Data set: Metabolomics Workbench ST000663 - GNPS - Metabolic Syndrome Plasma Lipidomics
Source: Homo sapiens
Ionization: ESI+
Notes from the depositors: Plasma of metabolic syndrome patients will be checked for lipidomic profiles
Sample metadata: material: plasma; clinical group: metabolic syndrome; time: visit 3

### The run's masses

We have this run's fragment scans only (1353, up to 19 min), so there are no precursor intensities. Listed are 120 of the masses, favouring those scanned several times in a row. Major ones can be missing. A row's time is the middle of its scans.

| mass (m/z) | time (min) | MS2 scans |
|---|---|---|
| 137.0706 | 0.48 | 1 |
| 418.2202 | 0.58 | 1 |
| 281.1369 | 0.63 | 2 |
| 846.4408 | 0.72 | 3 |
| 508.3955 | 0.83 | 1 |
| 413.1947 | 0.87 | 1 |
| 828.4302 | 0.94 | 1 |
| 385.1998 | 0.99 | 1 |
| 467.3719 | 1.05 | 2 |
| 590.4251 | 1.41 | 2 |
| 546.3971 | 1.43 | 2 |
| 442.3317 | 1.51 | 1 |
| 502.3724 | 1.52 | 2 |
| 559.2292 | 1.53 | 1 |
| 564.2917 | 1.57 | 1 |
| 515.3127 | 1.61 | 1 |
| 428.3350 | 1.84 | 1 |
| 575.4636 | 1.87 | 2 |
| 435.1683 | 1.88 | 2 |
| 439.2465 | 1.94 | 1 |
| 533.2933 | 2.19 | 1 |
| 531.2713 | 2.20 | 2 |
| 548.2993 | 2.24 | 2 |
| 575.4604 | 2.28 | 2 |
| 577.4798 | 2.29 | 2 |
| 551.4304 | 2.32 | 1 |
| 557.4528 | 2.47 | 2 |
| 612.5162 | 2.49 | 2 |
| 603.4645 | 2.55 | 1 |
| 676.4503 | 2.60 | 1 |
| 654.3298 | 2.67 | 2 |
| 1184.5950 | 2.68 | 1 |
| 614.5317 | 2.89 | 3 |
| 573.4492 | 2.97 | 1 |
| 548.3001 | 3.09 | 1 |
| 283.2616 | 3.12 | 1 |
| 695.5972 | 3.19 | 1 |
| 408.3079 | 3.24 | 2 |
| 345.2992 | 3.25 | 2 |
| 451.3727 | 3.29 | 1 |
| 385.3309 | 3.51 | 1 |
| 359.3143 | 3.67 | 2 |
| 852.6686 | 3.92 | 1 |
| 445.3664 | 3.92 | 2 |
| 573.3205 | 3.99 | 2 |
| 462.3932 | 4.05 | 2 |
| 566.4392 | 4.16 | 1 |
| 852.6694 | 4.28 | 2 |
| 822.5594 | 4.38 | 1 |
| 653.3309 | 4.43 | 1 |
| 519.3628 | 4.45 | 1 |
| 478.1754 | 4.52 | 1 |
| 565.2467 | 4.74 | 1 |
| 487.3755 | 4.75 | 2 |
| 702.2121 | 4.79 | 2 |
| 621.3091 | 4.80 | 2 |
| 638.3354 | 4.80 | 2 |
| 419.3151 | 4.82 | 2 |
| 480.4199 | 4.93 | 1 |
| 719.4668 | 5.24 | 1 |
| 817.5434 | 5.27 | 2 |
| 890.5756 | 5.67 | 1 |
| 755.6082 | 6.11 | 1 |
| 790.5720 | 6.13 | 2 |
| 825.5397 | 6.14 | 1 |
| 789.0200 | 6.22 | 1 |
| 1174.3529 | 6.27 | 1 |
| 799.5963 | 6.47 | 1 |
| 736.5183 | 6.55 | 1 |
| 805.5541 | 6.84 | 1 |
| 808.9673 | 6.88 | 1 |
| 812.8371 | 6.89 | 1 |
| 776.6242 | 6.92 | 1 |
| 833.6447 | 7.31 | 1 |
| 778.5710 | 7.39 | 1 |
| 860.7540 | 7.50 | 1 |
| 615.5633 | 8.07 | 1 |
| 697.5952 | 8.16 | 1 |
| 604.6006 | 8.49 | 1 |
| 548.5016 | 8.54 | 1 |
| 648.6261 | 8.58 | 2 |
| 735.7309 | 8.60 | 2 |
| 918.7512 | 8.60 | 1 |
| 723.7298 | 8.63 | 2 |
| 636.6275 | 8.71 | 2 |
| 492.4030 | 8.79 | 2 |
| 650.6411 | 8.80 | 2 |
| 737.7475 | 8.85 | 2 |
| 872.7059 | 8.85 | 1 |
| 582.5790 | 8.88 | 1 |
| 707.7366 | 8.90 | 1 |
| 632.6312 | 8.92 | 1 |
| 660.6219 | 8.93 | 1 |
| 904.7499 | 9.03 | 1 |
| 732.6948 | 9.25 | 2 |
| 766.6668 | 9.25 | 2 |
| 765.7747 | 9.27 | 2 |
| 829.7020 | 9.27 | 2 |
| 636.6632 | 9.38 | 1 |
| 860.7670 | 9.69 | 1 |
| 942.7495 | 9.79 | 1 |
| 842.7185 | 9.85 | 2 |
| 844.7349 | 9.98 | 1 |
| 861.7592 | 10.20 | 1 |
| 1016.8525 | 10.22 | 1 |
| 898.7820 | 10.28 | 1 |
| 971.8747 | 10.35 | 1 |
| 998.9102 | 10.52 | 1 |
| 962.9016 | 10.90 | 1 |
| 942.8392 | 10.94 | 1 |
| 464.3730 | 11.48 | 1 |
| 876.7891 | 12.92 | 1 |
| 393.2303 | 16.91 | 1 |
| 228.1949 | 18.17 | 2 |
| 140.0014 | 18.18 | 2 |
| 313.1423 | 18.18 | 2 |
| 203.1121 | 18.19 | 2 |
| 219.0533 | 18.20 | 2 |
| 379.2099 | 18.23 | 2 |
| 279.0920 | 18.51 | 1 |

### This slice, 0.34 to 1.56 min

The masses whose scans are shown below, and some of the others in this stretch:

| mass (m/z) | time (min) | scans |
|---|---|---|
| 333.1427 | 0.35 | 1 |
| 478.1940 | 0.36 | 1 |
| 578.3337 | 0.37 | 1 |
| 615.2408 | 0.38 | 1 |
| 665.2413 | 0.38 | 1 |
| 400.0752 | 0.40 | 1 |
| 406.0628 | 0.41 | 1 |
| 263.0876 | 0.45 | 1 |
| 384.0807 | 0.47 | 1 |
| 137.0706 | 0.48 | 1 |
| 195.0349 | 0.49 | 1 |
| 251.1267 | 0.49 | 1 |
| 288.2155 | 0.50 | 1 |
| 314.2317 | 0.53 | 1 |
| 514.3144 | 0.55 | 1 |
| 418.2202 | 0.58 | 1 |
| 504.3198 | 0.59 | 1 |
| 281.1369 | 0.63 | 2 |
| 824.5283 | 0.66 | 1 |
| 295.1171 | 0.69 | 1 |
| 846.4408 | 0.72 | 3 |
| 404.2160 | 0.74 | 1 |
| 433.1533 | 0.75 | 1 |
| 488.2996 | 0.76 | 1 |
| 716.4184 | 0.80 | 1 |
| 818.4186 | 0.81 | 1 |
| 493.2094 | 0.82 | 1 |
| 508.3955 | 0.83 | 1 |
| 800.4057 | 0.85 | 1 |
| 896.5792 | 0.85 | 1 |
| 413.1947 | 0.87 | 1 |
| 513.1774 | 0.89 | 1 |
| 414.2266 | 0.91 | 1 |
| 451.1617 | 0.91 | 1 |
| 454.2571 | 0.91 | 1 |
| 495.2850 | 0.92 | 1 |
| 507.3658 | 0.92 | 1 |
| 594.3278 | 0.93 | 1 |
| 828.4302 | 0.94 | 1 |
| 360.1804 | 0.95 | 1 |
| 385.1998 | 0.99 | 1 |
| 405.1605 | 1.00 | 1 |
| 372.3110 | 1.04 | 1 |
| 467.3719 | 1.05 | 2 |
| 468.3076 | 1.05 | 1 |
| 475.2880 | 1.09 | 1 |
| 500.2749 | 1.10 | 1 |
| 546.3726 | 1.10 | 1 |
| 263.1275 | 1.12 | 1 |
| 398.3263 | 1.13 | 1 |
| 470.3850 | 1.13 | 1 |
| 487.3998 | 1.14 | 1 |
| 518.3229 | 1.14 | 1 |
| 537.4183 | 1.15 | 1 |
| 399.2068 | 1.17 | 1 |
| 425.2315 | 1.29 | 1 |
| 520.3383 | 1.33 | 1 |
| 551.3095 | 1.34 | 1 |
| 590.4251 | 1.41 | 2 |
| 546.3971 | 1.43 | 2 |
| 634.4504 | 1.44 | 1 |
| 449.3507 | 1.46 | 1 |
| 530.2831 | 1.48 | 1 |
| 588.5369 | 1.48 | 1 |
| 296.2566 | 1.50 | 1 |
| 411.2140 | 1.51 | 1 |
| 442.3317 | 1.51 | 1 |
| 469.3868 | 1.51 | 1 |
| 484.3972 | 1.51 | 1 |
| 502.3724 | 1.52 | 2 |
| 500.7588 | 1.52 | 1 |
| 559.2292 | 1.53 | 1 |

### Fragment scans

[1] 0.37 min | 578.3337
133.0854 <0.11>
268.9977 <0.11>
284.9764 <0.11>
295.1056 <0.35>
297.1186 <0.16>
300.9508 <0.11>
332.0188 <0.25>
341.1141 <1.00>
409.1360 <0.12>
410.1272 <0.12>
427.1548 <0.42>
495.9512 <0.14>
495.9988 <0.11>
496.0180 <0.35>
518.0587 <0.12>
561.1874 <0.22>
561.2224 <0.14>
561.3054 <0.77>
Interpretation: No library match. No confident formula.

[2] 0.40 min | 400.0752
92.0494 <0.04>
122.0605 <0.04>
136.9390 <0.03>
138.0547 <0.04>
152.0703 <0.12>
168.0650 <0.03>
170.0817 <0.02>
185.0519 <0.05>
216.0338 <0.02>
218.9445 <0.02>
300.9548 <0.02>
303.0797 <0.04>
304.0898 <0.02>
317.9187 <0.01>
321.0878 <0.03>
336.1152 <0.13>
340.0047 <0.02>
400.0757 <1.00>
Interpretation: [M+H]+ of C16H15F2N3O5S, probably COc1ccnc(CS(=O)(=O)c2nc3ccc(OC(F)F)cc3[nH]2)c1OC.
Assigned peaks: 92.0494: C6H6N+; 138.0547: C7H8NO2+ (*c1nccc(OC)c1OC); 152.0703: C8H10NO2+ (*Cc1nccc(OC)c1OC); 336.1152: C16H16F2N3O3+ loss of O2S; 400.0757: C16H16F2N3O5S+ (precursor)
Ranked candidates for C16H15F2N3O5S [M+H]+: COc1ccnc(CS(=O)(=O)c2nc3ccc(OC(F)F)cc3[nH]2)c1OC: 78%; other: 22%

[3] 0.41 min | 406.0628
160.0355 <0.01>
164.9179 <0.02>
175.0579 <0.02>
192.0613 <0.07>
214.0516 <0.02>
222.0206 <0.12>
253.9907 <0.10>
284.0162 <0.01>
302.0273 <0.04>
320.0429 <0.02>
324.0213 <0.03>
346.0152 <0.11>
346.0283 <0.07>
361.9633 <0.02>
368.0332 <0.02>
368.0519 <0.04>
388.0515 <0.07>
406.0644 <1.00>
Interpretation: [M+Na]+ of C16H15F2N3O4S, probably Pantoprazole, COc1ccnc(CS(=O)c2nc3cc(OC(F)F)ccc3[nH]2)c1OC. This ion alone may not settle the call.
Assigned peaks: 346.0283: C13H10FN3NaO4S+ loss of C3H5F; 368.0519: C15H12F2N3O4S+ loss of CH3Na; 388.0515: C16H13F2N3NaO3S+ loss of H2O; 406.0644: C16H15F2N3NaO4S+ (precursor)

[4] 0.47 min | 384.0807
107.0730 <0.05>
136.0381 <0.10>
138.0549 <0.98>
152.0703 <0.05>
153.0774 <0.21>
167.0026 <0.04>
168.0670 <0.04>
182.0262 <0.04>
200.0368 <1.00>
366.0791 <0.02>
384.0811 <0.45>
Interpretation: Appears at about the same time as scan 3, and the two masses fit one molecule, C16H15F2N3O4S, as [M+Na]+ there and [M+H]+ here. Pantoprazole, C16H15F2N3O4S, [M+H]+, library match (level 2). SMILES COc1ccnc(CS(=O)c2nc3ccc(OC(F)F)cc3[nH]2)c1OC.
Assigned peaks: 138.0549: C7H8NO2+ (*c1nccc(OC)c1OC); 152.0703: C8H10NO2+ (*Cc1nccc(OC)c1OC); 168.0670: C5H11FNO4+; 384.0811: C16H16F2N3O4S+ (precursor)

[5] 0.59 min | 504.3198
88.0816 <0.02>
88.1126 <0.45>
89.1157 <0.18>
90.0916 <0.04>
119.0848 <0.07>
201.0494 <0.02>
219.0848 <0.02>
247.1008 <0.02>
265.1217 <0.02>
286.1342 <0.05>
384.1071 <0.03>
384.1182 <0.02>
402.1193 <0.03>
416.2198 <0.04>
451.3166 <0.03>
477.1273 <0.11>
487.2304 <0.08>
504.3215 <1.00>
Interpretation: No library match. No confident formula. Fragments with one fitting formula: 119.0848 C9H11+, 90.0916 C4H12NO+, 88.1126 C5H14N+.

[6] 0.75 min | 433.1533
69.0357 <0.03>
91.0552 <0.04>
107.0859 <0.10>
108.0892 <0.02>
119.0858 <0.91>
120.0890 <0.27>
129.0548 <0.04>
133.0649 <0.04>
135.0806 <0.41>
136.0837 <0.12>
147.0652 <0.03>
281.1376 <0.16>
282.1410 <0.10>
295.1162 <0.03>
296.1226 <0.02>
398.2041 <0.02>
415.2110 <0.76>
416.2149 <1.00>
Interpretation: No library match. No confident formula. Fragments with one fitting formula: 119.0858 C9H11+, 107.0859 C8H11+.

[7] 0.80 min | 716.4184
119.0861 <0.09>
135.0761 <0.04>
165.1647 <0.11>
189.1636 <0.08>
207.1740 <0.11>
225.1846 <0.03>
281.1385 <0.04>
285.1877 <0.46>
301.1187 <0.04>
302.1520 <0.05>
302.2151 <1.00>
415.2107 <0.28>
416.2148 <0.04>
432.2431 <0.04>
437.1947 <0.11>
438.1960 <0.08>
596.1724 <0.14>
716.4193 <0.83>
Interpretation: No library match. No confident formula. Fragments with one fitting formula: 165.1647 C12H21+, 119.0861 C9H11+.

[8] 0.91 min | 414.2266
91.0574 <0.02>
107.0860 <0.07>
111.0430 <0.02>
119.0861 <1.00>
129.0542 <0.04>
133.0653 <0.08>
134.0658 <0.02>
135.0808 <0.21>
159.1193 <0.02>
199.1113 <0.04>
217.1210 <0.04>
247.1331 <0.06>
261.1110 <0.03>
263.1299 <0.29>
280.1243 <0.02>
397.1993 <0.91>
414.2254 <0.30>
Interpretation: Ion formula C24H32NO5+; adduct and structure open.
Assigned peaks: 107.0860: C8H11+; 119.0861: C9H11+; 129.0542: C6H9O3+; 133.0653: C9H9O+; 135.0808: C9H11O+; 199.1113: C14H15O+; 247.1331: C15H19O3+; 263.1299: C18H17NO+•; 397.1993: C24H29O5+ loss of NH3; 414.2254: C24H32NO5+ (precursor)

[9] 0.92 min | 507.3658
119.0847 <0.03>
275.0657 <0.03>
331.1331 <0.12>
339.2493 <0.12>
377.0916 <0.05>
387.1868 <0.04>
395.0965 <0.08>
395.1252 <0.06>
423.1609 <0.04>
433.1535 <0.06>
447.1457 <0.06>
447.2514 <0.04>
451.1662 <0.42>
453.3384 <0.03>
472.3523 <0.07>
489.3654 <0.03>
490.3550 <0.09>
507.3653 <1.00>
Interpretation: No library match. No confident formula. Fragments with one fitting formula: 119.0847 C9H11+.

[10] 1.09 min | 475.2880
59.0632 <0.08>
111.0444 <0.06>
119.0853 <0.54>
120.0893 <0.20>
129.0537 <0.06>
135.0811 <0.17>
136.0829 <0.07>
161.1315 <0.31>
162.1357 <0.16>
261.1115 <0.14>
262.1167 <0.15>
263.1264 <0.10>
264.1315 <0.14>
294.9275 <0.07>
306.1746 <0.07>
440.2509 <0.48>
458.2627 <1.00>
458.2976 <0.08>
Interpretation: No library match. Candidate ion formulas, none certain: C23H40N4NaO5+, score 0.22. Losses from the precursor: NH3 to 458.2627, H2O + NH3 to 440.2509. Fragments with one fitting formula: 135.0811 C9H11O+, 119.0853 C9H11+, 111.0444 C6H7O2+.

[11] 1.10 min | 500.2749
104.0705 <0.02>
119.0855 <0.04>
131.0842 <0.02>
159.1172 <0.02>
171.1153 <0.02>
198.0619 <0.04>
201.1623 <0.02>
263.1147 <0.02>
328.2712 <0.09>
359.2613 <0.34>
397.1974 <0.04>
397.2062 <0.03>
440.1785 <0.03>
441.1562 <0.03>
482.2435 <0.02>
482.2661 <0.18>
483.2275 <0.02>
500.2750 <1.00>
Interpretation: Ion formula probably C28H34N7O2+.
Assigned peaks: 104.0705: C4H10NO2+; 119.0855: C9H11+; 159.1172: C12H15+; 482.2661: C28H32N7O+ loss of H2O; 500.2750: C28H34N7O2+ (precursor)

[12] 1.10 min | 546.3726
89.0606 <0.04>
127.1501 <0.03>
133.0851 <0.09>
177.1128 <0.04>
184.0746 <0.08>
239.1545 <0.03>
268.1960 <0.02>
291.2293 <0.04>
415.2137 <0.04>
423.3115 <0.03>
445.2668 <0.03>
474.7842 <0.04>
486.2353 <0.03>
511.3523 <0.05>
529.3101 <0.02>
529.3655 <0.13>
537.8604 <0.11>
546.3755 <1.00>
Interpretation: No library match. No confident formula. Fragments with one fitting formula: 89.0606 C4H9O2+.

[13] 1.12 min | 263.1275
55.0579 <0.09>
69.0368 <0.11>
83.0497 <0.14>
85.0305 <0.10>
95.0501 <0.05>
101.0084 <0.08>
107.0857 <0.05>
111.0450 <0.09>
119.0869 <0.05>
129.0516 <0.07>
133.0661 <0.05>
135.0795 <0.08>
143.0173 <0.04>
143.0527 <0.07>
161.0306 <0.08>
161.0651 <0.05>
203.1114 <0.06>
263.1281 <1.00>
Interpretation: Ion formula probably C15H19O4+.

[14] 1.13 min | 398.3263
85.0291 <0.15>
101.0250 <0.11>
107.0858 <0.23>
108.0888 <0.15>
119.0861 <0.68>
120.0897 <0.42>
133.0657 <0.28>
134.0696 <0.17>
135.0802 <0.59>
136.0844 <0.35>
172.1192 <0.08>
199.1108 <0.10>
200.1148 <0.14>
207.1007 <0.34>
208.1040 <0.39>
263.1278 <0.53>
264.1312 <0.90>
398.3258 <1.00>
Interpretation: Ion formula probably C23H44NO4+.

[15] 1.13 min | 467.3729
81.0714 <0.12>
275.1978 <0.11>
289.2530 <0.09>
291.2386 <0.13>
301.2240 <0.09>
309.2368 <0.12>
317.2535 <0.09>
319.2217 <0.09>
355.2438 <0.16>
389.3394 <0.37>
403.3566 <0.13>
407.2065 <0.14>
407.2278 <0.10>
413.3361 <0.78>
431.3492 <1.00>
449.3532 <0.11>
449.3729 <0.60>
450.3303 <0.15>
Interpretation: Ion formula probably C28H51O5+. This scan alone may not settle the call.

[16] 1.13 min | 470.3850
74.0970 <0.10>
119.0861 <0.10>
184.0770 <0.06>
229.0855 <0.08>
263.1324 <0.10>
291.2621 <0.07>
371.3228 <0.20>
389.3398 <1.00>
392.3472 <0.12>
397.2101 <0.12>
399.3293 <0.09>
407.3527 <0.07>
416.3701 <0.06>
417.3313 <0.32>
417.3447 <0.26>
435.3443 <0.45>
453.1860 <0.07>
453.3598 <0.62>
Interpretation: Ion formula C27H52NO5+; adduct and structure open.
Assigned peaks: 119.0861: C9H11+; 389.3398: C26H45O2+; 407.3527: C26H47O3+ loss of CH5NO2; 435.3443: C27H47O4+ loss of H2O + NH3; 453.3598: C27H49O5+ loss of NH3

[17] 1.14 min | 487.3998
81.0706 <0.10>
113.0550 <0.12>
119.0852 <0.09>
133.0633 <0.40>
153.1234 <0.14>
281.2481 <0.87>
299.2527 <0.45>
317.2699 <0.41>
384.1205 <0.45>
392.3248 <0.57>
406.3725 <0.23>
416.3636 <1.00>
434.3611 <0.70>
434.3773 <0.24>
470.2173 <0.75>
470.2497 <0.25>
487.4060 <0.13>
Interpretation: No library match. No confident formula. Fragments with one fitting formula: 119.0852 C9H11+, 81.0706 C6H9+.

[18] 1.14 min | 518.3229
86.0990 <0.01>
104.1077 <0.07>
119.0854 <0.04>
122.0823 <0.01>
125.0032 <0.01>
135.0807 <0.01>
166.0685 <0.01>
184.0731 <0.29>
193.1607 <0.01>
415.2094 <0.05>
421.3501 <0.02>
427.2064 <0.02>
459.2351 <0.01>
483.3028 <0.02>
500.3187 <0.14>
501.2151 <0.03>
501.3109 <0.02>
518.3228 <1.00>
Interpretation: Fragments are those of a lysophosphatidylcholine. Mass fits LPC 18:3, C26H48NO7P, as [M+H]+.
Assigned peaks: 104.1077: C5H14NO+; 119.0854: C9H11+; 184.0731: C5H15NO4P+; 415.2094: C20H34NO6P+•; 518.3228: C26H49NO7P+ (precursor)

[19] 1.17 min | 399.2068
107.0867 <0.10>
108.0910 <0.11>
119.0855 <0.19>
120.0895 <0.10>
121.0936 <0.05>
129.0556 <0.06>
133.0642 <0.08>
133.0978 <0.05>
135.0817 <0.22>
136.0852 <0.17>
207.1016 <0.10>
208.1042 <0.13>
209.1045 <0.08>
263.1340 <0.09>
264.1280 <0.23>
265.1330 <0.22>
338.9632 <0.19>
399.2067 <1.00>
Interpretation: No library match. No confident formula. Fragments with one fitting formula: 129.0556 C6H9O3+, 119.0855 C9H11+.

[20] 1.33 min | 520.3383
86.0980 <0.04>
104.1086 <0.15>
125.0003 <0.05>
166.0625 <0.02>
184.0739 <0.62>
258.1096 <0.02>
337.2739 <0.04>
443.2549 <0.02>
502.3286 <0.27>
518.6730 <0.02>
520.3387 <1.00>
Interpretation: Ion formula C26H51NO7P+; adduct and structure open.
Assigned peaks: 125.0003: C2H6O4P+; 184.0739: C5H15NO4P+; 337.2739: C21H37O3+; 502.3286: C26H49NO6P+ loss of H2O; 520.3387: C26H51NO7P+ (precursor)

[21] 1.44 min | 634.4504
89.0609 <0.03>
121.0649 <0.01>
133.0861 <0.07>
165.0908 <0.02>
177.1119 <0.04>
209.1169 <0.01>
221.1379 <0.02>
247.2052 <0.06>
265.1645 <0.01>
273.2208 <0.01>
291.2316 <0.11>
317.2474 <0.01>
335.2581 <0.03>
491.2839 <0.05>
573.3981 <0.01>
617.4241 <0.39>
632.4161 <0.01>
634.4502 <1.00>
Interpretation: [M+NH4]+ of C33H60O10; best candidate, uncertain: Nonoxynol-9, CCCCCCCCCc1ccc(OCCOCCOCCOCCOCCOCCOCCOCCOCCO)cc1.
Assigned peaks: 133.0861: C6H13O3+; 165.0908: C10H13O2+; 177.1119: C8H17O4+; 247.2052: C17H27O+; 291.2316: C19H31O2+; 335.2581: C21H35O3+; 491.2839: C24H43O10+; 617.4241: C33H61O10+ loss of NH3; 634.4502: C33H64NO10+ (precursor)
Ranked candidates for C33H60O10 [M+NH4]+: Nonoxynol-9, CCCCCCCCCc1ccc(OCCOCCOCCOCCOCCOCCOCCOCCOCCO)cc1: 64%; CCC(C)CCC(CC)c1ccc(OCCOCCOCCOCCOCCOCCOCCOCCOCCO)cc1: 7%; CCC(C)CC(C)(CC)c1ccc(OCCOCCOCCOCCOCCOCCOCCOCCOCCO)cc1: 6%; CCCCCCC(C)(C)c1ccc(OCCOCCOCCOCCOCCOCCOCCOCCOCCO)cc1: 4%; other: 19%

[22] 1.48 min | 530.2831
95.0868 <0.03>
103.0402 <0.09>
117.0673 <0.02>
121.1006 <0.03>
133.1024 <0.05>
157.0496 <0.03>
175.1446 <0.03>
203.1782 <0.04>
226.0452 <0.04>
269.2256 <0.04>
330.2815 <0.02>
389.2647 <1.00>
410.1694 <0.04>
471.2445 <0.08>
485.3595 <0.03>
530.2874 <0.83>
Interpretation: Ion formula probably C26H45NO8P+. This scan alone may not settle the call.

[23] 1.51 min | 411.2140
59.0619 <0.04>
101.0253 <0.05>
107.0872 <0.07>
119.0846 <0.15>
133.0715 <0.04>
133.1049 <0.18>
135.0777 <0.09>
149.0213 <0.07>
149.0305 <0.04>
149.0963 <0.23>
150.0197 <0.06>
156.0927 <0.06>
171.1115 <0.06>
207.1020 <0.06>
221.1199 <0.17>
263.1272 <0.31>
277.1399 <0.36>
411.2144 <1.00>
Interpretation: Ion formula probably C23H32NaO5+. The call may need more than this one scan.
Assigned peaks: 119.0846: C9H11+; 135.0777: C7H12NaO+; 149.0213: C6H6NaO3+; 149.0963: C10H13O+; 156.0927: C12H12+•; 207.1020: C12H15O3+; 263.1272: C15H19O4+; 277.1399: C14H22NaO4+; 411.2144: C23H32NaO5+ (precursor)

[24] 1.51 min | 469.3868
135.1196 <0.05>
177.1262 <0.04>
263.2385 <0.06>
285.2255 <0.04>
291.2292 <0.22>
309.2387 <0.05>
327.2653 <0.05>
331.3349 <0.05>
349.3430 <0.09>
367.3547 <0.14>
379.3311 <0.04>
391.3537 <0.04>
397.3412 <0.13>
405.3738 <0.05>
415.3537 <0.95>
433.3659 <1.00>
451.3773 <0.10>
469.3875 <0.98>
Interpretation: Ion formula probably C28H53O5+. This scan alone may not settle the call.

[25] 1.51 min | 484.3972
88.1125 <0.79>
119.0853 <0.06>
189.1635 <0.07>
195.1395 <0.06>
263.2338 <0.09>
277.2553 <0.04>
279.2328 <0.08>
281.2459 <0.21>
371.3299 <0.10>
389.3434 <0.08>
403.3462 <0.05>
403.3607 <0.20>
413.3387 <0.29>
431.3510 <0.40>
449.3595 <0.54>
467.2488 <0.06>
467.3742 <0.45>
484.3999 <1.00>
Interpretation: Ion formula probably C28H54NO5+.
Assigned peaks: 88.1125: C5H14N+; 119.0853: C9H11+; 189.1635: C14H21+; 279.2328: C18H31O2+; 281.2459: C18H33O2+; 371.3299: C26H43O+; 389.3434: C26H45O2+; 431.3510: C28H47O3+ loss of 2 H2O + NH3; 467.3742: C28H51O5+ loss of NH3; 484.3999: C28H54NO5+ (precursor)

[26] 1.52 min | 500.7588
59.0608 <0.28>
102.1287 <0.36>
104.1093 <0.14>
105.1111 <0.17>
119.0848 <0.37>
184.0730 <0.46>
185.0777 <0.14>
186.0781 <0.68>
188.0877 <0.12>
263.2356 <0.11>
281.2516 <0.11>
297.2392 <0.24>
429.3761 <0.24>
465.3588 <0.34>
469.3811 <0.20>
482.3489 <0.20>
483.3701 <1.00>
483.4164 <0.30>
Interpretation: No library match. No confident formula. Fragments with one fitting formula: 119.0848 C9H11+, 102.1287 C6H16N+, 59.0608 C2H7N2+.

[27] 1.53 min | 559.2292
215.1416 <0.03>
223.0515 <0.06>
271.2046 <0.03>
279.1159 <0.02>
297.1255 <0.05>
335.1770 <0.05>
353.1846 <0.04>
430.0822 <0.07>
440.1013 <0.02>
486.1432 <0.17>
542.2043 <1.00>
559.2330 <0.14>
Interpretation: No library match. Candidate ion formulas, none certain: C32H32N4NaO4+, score 0.23; C28H36ClN4O6+, score 0.09. Losses from the precursor: NH3 to 542.2043.

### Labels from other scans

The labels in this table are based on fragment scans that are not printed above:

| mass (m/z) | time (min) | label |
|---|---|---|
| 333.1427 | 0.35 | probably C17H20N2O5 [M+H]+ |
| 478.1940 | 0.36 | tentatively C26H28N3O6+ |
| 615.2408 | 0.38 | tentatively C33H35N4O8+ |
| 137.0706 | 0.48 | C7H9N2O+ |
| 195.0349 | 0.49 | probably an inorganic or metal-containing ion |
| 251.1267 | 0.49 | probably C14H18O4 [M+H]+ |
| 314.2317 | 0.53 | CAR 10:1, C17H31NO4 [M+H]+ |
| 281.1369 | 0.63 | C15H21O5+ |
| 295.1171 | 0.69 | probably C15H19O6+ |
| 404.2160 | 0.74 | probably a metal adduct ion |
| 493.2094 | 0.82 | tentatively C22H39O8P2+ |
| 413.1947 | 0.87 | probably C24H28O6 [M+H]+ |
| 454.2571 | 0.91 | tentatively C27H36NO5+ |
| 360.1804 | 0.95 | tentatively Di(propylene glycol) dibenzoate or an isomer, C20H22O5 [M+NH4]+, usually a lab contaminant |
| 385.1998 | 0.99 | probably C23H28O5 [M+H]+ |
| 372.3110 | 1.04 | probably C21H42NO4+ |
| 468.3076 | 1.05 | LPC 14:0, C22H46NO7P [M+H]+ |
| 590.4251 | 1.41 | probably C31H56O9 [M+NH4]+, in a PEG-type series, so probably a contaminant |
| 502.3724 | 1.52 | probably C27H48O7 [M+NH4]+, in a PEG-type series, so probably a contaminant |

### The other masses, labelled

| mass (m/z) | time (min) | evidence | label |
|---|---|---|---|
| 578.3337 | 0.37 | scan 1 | not assigned |
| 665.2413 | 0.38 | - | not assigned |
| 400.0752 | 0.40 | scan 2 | likely COc1ccnc(CS(=O)(=O)c2nc3ccc(OC(F)F)cc3[nH]2)c1OC, C16H15F2N3O5S [M+H]+ |
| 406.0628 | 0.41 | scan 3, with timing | probably [M+Na]+ of the molecule that gives 384.0807 (putatively Pantoprazole) |
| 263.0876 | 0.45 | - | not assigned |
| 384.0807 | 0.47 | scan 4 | putatively Pantoprazole, C16H15F2N3O4S [M+H]+ |
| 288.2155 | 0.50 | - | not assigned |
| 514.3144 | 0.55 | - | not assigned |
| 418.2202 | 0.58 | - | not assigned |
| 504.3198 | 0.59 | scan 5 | not assigned |
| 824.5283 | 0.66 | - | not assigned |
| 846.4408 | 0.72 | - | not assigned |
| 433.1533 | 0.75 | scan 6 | not assigned |
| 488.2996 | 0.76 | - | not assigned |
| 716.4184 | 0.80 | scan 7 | not assigned |
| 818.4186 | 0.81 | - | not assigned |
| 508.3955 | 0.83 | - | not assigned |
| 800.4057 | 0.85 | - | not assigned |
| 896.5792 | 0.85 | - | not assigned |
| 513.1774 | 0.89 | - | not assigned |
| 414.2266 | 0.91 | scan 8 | C24H32NO5+ |
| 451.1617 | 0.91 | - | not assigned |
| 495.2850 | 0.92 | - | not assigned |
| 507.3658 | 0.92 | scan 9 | not assigned |
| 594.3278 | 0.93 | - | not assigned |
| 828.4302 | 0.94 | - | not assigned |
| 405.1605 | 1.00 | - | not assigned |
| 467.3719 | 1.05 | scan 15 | tentatively C28H51O5+ |
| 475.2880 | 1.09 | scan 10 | not assigned |
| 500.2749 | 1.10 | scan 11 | tentatively C28H34N7O2+ |
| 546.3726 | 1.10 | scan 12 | not assigned |
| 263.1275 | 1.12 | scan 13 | tentatively C15H19O4+ |
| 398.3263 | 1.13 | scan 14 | tentatively C23H44NO4+ |
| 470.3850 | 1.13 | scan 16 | C27H52NO5+ |
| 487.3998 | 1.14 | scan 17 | not assigned |
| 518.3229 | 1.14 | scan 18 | LPC 18:3, C26H48NO7P [M+H]+ |
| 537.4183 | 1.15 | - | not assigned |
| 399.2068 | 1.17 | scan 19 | not assigned |
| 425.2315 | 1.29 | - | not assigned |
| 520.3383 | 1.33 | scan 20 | C26H51NO7P+ |
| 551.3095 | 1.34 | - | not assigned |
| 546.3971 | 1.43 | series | probably a PEG-type polymer or detergent, one of a series with steps of C2H4O |
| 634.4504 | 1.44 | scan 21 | tentatively Nonoxynol-9, C33H60O10 [M+NH4]+, usually a lab contaminant |
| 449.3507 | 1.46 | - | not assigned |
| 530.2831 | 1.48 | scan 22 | tentatively C26H45NO8P+ |
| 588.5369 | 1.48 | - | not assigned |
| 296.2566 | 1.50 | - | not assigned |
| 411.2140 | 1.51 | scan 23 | tentatively C23H32NaO5+ |
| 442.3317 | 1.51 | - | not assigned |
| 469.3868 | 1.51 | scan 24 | tentatively C28H53O5+ |
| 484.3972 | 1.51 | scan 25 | tentatively C28H54NO5+ |
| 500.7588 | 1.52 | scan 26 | not assigned |
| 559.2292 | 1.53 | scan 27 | not assigned |

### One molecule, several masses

- At 0.47 min, 2 masses probably come from one molecule, putatively Pantoprazole (C16H15F2N3O4S): 384.0807 [M+H]+ and 406.0628 [M+Na]+.